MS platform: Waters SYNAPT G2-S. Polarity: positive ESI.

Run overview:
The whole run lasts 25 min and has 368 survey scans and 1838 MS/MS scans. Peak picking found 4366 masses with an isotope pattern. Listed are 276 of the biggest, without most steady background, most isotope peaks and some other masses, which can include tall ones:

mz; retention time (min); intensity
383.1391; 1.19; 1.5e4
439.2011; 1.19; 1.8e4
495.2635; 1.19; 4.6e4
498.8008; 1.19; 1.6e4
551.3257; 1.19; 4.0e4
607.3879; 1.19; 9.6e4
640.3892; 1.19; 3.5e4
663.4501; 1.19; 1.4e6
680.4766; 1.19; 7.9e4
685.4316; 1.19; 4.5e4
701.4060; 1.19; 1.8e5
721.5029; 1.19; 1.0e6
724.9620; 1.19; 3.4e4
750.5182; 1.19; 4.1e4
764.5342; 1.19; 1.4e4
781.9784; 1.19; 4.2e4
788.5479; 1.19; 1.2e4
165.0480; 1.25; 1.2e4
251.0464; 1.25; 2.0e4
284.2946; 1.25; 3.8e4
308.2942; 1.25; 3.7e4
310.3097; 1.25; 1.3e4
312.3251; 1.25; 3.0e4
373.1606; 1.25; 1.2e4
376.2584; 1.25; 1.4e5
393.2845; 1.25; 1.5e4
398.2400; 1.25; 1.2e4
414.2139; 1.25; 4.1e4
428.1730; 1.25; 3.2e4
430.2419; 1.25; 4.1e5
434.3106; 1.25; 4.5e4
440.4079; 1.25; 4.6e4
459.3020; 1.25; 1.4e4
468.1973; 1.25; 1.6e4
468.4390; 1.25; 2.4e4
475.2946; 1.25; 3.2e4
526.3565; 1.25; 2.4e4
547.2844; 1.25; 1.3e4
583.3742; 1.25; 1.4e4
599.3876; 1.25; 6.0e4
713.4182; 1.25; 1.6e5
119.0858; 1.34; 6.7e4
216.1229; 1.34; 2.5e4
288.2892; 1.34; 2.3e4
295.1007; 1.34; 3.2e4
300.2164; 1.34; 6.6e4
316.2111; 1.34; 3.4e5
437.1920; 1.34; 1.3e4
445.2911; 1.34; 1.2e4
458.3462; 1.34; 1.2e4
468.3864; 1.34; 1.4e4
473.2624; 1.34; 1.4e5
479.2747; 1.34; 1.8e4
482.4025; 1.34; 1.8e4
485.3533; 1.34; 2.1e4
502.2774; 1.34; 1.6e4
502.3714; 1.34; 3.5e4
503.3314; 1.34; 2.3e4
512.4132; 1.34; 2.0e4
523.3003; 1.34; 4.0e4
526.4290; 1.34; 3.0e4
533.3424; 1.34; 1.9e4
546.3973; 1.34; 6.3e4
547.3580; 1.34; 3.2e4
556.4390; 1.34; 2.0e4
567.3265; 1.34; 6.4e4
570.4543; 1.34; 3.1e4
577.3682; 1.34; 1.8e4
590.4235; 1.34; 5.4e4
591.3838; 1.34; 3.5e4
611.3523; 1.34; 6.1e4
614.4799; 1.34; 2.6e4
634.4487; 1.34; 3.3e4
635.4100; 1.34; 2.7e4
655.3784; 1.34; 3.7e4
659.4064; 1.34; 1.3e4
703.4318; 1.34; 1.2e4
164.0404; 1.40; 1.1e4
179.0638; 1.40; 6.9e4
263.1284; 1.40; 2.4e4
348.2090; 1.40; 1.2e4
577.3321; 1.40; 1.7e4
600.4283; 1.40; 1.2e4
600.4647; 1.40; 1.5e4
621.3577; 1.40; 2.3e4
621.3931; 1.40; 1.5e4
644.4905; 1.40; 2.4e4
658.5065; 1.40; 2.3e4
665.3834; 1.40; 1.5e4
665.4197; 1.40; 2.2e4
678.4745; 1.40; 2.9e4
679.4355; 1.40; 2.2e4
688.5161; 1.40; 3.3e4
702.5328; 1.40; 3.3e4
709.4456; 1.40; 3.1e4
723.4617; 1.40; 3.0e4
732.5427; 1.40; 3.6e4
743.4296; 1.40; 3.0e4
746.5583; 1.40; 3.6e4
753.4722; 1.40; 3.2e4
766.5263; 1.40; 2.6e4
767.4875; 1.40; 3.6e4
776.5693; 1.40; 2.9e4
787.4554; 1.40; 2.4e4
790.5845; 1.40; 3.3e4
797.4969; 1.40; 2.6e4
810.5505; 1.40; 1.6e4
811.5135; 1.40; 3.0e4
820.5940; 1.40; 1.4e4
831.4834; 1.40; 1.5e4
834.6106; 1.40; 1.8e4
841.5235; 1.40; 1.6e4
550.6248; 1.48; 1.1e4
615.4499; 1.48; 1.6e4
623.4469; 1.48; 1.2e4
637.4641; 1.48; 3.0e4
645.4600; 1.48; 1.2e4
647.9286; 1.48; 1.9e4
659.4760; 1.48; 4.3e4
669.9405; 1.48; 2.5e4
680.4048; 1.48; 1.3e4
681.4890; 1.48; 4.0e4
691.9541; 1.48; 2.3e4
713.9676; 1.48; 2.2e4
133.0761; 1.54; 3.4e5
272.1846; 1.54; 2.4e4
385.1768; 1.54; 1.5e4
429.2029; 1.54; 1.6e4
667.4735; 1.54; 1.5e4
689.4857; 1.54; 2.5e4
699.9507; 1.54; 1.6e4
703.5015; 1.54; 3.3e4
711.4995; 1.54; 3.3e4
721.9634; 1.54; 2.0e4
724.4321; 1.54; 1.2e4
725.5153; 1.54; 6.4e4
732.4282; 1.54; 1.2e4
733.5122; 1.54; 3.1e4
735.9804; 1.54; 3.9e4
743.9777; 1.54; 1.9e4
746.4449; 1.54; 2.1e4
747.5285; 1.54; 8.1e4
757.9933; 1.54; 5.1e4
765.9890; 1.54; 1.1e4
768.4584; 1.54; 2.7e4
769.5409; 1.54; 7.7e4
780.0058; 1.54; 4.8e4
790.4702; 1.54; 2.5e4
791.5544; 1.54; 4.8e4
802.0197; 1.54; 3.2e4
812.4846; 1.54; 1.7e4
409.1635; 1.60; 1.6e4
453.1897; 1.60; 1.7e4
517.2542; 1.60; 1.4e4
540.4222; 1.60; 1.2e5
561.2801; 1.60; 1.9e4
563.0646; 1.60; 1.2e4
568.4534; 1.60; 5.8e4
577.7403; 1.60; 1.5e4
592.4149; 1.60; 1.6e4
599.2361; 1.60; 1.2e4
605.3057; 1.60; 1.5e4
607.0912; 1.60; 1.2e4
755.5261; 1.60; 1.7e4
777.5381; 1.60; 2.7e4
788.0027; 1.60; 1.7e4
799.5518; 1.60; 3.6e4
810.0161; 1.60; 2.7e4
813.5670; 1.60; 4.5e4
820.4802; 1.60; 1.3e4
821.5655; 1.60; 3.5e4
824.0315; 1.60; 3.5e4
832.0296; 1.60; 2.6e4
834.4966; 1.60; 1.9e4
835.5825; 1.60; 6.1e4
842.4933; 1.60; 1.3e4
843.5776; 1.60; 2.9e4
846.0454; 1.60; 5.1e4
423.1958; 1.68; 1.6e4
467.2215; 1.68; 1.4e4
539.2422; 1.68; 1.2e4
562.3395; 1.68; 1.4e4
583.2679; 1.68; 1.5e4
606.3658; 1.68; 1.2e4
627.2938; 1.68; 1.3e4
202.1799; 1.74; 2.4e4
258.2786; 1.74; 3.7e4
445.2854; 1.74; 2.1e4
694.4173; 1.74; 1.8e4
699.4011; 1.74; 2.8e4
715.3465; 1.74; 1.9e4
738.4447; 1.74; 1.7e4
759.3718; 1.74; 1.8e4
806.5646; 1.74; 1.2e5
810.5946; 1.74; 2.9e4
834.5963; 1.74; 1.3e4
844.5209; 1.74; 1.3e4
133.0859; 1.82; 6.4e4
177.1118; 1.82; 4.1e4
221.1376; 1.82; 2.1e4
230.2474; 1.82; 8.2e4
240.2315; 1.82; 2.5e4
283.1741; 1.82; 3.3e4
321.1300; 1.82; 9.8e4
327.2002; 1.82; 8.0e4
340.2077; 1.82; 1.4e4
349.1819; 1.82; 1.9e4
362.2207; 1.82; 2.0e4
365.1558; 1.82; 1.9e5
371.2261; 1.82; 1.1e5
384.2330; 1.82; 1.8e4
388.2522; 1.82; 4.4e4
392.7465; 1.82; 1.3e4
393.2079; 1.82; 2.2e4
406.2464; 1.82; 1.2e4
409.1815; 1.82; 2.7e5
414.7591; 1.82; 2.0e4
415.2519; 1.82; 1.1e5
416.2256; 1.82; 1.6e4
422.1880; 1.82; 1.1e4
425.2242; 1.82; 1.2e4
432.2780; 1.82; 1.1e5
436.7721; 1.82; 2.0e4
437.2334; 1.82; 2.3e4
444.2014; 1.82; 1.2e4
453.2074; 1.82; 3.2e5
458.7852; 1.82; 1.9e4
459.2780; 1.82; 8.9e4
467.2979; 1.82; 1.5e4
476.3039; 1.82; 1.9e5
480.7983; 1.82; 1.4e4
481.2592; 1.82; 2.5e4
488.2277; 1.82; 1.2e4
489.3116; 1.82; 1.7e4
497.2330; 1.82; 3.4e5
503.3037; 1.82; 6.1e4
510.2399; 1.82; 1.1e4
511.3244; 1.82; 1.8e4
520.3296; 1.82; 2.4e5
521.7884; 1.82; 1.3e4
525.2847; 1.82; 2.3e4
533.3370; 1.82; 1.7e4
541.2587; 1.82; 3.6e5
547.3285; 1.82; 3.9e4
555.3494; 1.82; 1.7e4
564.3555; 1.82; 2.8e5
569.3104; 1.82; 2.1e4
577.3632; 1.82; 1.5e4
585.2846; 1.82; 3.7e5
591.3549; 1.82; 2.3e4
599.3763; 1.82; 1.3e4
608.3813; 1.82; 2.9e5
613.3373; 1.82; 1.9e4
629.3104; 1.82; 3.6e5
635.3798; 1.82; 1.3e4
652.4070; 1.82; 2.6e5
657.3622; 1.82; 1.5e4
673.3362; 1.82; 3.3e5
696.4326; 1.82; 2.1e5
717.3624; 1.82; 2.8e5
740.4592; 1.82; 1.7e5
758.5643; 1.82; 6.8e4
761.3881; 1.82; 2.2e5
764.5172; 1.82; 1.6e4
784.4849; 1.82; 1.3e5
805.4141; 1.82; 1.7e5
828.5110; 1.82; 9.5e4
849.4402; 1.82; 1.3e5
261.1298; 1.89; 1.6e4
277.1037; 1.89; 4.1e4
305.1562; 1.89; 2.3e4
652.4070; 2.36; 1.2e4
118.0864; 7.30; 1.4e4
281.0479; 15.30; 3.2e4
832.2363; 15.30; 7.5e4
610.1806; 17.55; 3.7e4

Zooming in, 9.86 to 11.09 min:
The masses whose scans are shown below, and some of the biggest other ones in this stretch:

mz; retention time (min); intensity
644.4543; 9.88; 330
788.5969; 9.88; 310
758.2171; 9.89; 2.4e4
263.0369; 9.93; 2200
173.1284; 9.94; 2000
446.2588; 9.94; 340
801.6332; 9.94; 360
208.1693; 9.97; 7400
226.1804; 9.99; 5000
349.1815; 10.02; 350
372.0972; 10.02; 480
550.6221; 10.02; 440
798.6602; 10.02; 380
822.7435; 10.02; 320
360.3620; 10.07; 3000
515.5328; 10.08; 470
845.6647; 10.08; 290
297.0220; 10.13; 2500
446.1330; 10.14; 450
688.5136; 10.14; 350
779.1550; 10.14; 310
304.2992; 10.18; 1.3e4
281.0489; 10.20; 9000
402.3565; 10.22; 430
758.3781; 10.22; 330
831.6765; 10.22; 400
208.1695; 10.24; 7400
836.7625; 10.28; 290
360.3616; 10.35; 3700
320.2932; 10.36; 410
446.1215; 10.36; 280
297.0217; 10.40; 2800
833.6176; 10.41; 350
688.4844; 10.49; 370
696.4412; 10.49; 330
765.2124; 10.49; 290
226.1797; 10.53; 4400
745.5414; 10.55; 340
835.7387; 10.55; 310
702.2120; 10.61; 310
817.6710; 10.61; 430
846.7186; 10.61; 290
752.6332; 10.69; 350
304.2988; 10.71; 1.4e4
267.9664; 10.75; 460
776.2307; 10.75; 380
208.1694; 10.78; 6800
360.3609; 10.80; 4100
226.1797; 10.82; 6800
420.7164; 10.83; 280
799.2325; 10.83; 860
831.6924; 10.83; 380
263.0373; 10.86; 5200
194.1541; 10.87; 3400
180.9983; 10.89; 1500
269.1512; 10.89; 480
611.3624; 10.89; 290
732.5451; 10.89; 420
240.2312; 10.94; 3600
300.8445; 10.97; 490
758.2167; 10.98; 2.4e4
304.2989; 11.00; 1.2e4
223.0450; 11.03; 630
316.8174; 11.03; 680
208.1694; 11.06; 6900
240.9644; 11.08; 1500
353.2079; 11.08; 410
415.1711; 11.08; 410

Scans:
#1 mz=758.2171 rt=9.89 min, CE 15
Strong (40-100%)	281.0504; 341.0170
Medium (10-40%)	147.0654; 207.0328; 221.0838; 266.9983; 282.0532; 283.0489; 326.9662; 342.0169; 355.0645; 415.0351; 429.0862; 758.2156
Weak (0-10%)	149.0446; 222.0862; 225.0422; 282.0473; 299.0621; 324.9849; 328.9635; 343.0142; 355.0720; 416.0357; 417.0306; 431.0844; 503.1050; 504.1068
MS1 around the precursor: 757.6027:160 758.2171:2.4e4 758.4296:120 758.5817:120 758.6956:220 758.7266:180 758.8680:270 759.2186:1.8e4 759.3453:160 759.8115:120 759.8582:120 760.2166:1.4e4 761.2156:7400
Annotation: Likely siloxane background ion. Estimated probability 0.95.

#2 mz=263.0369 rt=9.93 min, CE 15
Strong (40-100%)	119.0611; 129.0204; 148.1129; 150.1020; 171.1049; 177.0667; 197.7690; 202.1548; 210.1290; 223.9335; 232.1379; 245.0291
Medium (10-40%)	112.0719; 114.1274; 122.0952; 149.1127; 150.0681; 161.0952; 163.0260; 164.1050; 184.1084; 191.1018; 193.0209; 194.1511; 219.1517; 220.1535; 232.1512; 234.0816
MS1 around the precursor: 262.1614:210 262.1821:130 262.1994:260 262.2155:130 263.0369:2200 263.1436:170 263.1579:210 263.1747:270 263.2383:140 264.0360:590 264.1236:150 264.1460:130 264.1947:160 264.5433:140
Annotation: Unassigned. The spectrum may be mixed.

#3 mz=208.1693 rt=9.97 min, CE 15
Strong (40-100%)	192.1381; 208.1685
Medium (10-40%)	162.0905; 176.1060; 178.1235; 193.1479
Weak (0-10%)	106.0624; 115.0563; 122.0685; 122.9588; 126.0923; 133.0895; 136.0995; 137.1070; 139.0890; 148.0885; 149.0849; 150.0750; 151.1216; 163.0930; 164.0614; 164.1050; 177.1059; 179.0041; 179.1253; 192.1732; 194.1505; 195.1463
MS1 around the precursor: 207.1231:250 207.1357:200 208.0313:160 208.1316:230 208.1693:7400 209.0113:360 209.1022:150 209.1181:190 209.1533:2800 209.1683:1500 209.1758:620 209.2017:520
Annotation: Tentative composition C13H22NO+. This scan alone may not settle the call. Estimated probability 0.79.
Annotated peaks:
208.1685 C13H22NO+ (precursor)
192.1381 C12H18NO+ (CH4 lost)
178.1235 C11H16NO+ (C2H6 lost)

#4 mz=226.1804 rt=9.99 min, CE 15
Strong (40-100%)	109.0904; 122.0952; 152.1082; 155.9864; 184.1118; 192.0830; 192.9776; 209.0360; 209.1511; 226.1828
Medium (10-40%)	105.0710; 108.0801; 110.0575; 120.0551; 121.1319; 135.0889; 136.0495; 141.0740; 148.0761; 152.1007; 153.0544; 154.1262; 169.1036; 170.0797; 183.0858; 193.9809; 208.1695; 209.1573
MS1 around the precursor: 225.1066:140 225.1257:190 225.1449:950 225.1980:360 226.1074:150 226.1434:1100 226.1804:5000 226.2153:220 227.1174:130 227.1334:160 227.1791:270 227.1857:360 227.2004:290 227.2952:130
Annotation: Small ions: 152.1082 C9H14NO+.

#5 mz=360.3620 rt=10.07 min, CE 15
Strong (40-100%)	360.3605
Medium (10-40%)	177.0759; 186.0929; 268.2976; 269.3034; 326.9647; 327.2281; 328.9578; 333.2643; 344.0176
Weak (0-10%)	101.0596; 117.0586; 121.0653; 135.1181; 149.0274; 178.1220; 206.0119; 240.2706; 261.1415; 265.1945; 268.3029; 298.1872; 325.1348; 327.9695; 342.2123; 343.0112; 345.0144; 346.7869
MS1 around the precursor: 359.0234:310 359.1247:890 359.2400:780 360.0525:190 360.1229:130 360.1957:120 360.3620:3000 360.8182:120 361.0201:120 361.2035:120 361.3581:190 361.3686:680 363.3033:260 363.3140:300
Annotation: Tentative composition C25H46N+. The spectrum may be mixed.

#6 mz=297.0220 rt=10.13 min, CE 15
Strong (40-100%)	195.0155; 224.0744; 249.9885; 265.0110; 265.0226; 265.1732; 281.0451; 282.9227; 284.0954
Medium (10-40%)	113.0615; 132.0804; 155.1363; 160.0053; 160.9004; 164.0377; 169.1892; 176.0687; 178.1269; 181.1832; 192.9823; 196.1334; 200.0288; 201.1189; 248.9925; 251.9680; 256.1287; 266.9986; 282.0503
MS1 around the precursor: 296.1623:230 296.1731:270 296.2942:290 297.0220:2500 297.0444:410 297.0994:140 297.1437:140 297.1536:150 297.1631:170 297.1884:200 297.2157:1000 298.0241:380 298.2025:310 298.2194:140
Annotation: Unknown. The spectrum may be mixed.

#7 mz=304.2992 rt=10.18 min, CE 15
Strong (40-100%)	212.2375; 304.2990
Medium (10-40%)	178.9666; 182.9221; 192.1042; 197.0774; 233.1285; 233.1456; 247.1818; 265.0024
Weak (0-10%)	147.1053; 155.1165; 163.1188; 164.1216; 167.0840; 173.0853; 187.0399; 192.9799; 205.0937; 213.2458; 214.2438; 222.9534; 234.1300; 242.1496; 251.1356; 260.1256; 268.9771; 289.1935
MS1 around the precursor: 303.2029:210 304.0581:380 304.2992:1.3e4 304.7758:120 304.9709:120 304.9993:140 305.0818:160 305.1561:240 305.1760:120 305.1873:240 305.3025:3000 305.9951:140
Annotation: [M]+ of C21H38N; a weak lead is Benzododecinium, CCCCCCCCCCCC[N+](C)(C)Cc1ccccc1 or something close to it.

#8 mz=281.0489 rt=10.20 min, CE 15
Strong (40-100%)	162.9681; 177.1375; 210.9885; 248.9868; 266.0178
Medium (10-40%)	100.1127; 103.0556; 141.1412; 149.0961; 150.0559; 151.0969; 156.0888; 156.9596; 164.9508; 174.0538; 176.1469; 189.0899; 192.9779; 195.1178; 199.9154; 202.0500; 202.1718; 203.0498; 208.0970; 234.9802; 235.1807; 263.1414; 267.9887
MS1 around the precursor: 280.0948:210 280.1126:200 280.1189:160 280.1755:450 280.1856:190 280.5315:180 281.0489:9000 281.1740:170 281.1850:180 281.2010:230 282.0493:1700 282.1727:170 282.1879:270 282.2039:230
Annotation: Small ions: 103.0556 C8H7+.

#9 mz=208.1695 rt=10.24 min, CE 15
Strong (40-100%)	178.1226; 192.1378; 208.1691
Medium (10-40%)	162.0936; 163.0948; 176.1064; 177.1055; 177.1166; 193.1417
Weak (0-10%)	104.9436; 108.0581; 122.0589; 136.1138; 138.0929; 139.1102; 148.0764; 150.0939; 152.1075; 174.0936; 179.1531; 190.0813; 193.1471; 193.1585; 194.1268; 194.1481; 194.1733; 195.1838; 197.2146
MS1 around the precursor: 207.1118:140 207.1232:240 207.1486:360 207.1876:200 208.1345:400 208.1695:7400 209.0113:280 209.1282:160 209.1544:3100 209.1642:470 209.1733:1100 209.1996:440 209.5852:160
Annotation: Tentative composition C13H22NO+. Another ion of the same compound would help confirm this.

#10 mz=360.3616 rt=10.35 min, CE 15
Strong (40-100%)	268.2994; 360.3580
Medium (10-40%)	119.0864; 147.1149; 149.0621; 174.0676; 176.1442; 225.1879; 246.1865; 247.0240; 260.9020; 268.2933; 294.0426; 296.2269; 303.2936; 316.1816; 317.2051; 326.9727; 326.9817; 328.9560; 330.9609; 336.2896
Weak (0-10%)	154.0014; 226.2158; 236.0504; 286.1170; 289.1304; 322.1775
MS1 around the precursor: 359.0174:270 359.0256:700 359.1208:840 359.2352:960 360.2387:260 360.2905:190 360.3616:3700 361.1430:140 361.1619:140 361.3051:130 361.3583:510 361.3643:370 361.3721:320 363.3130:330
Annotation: Small ions: 119.0864 C9H11+. Candidate ion formulas, none certain: C25H46N+ 0.17.

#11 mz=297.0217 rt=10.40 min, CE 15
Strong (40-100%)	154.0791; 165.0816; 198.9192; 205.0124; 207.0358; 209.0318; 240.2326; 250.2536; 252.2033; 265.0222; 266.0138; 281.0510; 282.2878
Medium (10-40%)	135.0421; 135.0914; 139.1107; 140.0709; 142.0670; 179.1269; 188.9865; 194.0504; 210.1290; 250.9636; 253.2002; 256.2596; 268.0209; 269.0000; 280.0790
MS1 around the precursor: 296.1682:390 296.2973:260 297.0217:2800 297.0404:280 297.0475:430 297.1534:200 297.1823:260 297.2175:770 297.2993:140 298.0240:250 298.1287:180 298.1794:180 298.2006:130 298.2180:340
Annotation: Unassigned. The spectrum may be mixed.

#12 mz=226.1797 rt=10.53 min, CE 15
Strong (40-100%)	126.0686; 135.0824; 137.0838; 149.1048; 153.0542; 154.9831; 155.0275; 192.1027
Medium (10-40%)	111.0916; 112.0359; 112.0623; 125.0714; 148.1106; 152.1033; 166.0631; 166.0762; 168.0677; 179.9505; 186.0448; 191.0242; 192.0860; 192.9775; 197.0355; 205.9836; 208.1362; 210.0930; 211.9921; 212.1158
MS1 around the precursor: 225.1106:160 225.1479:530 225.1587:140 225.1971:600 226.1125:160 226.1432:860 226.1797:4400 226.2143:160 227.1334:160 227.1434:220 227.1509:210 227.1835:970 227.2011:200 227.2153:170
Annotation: Tentative composition C13H24NO2+. Much of the strong signal is not assigned to this ion.

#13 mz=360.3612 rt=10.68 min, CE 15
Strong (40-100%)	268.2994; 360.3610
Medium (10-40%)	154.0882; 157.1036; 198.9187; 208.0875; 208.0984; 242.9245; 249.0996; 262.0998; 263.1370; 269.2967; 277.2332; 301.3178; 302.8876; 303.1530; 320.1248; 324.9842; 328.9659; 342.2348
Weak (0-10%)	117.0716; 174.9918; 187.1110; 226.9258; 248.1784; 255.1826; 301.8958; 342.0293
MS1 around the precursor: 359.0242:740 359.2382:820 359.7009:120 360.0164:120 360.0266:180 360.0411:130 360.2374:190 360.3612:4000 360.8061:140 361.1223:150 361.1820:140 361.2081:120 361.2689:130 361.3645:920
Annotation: [M]+ of C25H46N; a weak lead is Cetalkonium, CCCCCCCCCCCCCCCC[N+](C)(C)Cc1ccccc1 or something close to it. Much of the strong signal is not assigned to this ion.

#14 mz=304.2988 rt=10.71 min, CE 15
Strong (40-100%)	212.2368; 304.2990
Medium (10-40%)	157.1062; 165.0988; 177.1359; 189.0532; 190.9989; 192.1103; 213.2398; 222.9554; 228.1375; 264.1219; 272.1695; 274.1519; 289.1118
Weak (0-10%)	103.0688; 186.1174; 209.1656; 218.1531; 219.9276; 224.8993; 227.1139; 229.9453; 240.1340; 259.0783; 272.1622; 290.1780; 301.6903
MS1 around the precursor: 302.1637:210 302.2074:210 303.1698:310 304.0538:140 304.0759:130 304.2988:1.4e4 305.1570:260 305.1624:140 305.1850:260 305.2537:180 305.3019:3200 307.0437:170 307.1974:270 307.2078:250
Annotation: [M]+ of C21H38N; a weak lead is Benzododecinium, CCCCCCCCCCCC[N+](C)(C)Cc1ccccc1 or something close to it. Much of the strong signal is not assigned to this ion.

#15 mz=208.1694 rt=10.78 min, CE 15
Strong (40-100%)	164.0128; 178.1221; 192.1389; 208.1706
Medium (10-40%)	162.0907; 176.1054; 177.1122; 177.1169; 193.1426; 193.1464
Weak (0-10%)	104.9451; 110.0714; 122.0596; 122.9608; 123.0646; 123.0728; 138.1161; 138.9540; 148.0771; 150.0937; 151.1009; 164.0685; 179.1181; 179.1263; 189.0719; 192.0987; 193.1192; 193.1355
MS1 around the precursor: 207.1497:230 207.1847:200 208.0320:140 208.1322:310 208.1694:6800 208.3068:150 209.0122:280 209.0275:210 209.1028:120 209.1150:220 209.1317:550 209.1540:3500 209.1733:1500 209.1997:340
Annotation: Tentative composition C13H22NO+. Estimated probability 0.66.
Annotated peaks:
208.1706 C13H22NO+ (precursor)
193.1464 C12H19NO+•
192.1389 C12H18NO+ (CH4 lost)
178.1221 C11H16NO+ (C2H6 lost)
122.0596 C7H8NO+ (C6H14 lost)

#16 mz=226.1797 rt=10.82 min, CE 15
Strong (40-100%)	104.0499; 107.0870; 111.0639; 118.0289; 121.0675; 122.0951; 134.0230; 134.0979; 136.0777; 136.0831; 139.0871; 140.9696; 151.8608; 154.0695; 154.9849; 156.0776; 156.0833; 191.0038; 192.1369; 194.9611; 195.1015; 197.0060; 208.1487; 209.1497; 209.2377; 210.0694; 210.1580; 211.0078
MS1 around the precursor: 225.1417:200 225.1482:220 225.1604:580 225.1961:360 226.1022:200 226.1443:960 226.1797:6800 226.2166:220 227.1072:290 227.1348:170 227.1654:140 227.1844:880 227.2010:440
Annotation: Tentative composition C13H24NO2+. Much of the strong signal is not assigned to this ion.

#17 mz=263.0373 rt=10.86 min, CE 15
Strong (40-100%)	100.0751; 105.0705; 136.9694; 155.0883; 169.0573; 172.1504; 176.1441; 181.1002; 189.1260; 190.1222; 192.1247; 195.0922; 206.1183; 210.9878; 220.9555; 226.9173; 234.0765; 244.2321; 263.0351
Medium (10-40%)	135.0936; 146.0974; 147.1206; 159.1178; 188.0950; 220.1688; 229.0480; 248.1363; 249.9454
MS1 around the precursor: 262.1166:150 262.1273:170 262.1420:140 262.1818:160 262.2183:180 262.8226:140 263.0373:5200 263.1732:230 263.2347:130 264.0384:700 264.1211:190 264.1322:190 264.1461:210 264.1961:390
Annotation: Small ions: 105.0705 C8H9+.

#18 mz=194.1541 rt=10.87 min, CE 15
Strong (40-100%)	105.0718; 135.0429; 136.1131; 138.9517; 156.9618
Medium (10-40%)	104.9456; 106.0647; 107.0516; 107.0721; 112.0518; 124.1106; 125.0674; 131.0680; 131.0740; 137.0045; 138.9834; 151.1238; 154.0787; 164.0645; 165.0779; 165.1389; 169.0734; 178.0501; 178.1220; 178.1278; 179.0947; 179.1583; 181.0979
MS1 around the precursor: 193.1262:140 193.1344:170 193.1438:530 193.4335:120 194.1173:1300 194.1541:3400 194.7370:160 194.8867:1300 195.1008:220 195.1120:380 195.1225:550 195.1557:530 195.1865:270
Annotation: Small ions: 165.1389 C10H17N2+, 151.1238 C9H15N2+, 136.1131 C9H14N+, 106.0647 C7H8N+. The spectrum may be mixed.

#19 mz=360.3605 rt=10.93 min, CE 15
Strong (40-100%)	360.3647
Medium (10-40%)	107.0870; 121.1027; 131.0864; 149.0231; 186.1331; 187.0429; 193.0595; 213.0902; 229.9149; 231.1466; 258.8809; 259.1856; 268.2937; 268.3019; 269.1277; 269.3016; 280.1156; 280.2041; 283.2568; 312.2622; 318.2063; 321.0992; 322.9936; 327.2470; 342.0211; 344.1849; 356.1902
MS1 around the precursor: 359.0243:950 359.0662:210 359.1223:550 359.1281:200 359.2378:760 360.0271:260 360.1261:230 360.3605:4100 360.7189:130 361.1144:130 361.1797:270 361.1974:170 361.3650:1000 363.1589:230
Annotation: Tentative composition C25H46N+. Much of the strong signal is not assigned to this ion.

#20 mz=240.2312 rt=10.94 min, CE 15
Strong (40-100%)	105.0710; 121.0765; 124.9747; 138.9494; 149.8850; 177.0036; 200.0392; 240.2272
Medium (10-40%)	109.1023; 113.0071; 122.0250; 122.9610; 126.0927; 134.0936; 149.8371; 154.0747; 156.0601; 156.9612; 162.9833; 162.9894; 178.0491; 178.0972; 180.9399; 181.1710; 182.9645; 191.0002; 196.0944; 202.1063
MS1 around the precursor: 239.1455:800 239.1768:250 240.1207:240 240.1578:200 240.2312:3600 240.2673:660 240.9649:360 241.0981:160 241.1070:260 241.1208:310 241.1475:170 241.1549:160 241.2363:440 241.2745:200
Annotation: Tentative composition C15H30NO+. This scan alone may not settle the call. Much of the strong signal is not assigned to this ion.

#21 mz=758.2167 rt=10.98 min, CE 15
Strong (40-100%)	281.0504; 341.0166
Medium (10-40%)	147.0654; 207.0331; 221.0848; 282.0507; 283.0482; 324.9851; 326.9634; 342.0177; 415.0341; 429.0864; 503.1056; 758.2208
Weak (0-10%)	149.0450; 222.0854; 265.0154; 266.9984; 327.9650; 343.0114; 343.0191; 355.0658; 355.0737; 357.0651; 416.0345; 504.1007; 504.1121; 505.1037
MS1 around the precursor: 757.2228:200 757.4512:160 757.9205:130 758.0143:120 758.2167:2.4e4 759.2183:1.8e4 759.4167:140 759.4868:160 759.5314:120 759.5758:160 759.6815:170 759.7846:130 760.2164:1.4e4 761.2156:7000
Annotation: Likely siloxane background ion. Estimated probability 0.95.

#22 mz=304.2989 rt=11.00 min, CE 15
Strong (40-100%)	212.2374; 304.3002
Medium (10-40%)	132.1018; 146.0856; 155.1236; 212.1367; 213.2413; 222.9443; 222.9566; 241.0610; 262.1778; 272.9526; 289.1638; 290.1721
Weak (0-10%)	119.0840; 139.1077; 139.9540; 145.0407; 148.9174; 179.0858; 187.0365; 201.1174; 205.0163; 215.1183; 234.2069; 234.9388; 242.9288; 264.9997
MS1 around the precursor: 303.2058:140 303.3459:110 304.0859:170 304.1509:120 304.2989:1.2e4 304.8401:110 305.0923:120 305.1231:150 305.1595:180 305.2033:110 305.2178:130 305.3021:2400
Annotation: [M]+ of C21H38N; a weak lead is Benzododecinium, CCCCCCCCCCCC[N+](C)(C)Cc1ccccc1 or something close to it. Much of the strong signal is not assigned to this ion.

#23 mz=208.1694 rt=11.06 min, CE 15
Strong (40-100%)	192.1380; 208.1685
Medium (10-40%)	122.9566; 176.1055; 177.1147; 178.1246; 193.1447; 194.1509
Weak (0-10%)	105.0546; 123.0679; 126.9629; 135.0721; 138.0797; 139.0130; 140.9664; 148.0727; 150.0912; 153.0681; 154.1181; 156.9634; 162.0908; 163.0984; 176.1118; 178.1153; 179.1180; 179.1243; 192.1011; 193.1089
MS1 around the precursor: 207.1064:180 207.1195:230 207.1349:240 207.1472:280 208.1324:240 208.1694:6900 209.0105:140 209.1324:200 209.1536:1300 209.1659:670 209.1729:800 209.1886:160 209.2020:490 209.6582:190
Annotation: Tentative composition C13H22NO+. This scan alone may not settle the call.

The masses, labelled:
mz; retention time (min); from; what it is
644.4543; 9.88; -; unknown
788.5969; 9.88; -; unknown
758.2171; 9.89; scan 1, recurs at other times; probably a siloxane background ion (perhaps background, or a peak's tail)
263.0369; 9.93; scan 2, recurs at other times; unknown (perhaps background, or a peak's tail)
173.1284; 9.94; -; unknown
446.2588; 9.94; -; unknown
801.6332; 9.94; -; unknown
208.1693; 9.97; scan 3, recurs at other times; tentatively C13H22NO+ (perhaps background, or a peak's tail)
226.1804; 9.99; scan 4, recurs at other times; unknown (perhaps background, or a peak's tail)
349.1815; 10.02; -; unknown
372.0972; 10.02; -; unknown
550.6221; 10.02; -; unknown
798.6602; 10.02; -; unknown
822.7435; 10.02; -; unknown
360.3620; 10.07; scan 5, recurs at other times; tentatively C25H46N+ (the spectrum may be mixed) (perhaps background, or a peak's tail)
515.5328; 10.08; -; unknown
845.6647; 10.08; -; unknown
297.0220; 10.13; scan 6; unknown
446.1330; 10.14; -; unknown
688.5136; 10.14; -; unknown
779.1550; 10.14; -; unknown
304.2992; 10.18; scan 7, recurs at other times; tentatively Benzododecinium or an isomer, C21H38N [M]+, usually a lab contaminant (perhaps background, or a peak's tail)
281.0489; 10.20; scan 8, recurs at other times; unknown (perhaps background, or a peak's tail)
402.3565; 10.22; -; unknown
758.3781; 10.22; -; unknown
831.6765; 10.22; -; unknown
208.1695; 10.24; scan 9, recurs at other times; tentatively C13H22NO+ (perhaps background, or a peak's tail)
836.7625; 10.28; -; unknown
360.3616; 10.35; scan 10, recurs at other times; unknown (perhaps background, or a peak's tail)
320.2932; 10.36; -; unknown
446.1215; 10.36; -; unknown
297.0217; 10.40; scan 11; unknown
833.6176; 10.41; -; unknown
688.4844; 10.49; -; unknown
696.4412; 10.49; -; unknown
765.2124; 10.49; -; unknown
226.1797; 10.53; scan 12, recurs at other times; tentatively C13H24NO2+ (the spectrum may be mixed) (perhaps background, or a peak's tail)
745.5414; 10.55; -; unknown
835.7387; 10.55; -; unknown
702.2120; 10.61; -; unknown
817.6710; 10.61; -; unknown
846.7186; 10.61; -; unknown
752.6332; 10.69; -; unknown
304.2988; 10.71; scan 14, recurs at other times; tentatively Benzododecinium or an isomer, C21H38N [M]+ (the spectrum may be mixed), usually a lab contaminant (perhaps background, or a peak's tail)
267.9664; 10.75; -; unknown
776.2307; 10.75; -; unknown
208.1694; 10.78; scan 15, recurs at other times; tentatively C13H22NO+ (perhaps background, or a peak's tail)
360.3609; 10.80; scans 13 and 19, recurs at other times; tentatively Cetalkonium or an isomer, C25H46N [M]+ (the spectrum may be mixed), usually a lab contaminant (perhaps background, or a peak's tail)
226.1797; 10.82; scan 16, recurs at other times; tentatively C13H24NO2+ (the spectrum may be mixed) (perhaps background, or a peak's tail)
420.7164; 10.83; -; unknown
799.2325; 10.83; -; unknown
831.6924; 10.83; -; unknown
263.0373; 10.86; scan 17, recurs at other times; unknown (perhaps background, or a peak's tail)
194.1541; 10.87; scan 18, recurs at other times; unknown (perhaps background, or a peak's tail)
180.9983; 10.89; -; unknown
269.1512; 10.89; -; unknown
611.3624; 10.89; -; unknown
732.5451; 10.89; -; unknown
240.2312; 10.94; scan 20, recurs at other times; tentatively C15H30NO+ (the spectrum may be mixed) (perhaps background, or a peak's tail)
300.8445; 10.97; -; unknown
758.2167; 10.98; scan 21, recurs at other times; probably a siloxane background ion (perhaps background, or a peak's tail)
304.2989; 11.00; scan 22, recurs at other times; tentatively Benzododecinium or an isomer, C21H38N [M]+ (the spectrum may be mixed), usually a lab contaminant (perhaps background, or a peak's tail)
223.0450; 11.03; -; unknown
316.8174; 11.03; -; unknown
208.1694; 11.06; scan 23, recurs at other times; tentatively C13H22NO+ (perhaps background, or a peak's tail)
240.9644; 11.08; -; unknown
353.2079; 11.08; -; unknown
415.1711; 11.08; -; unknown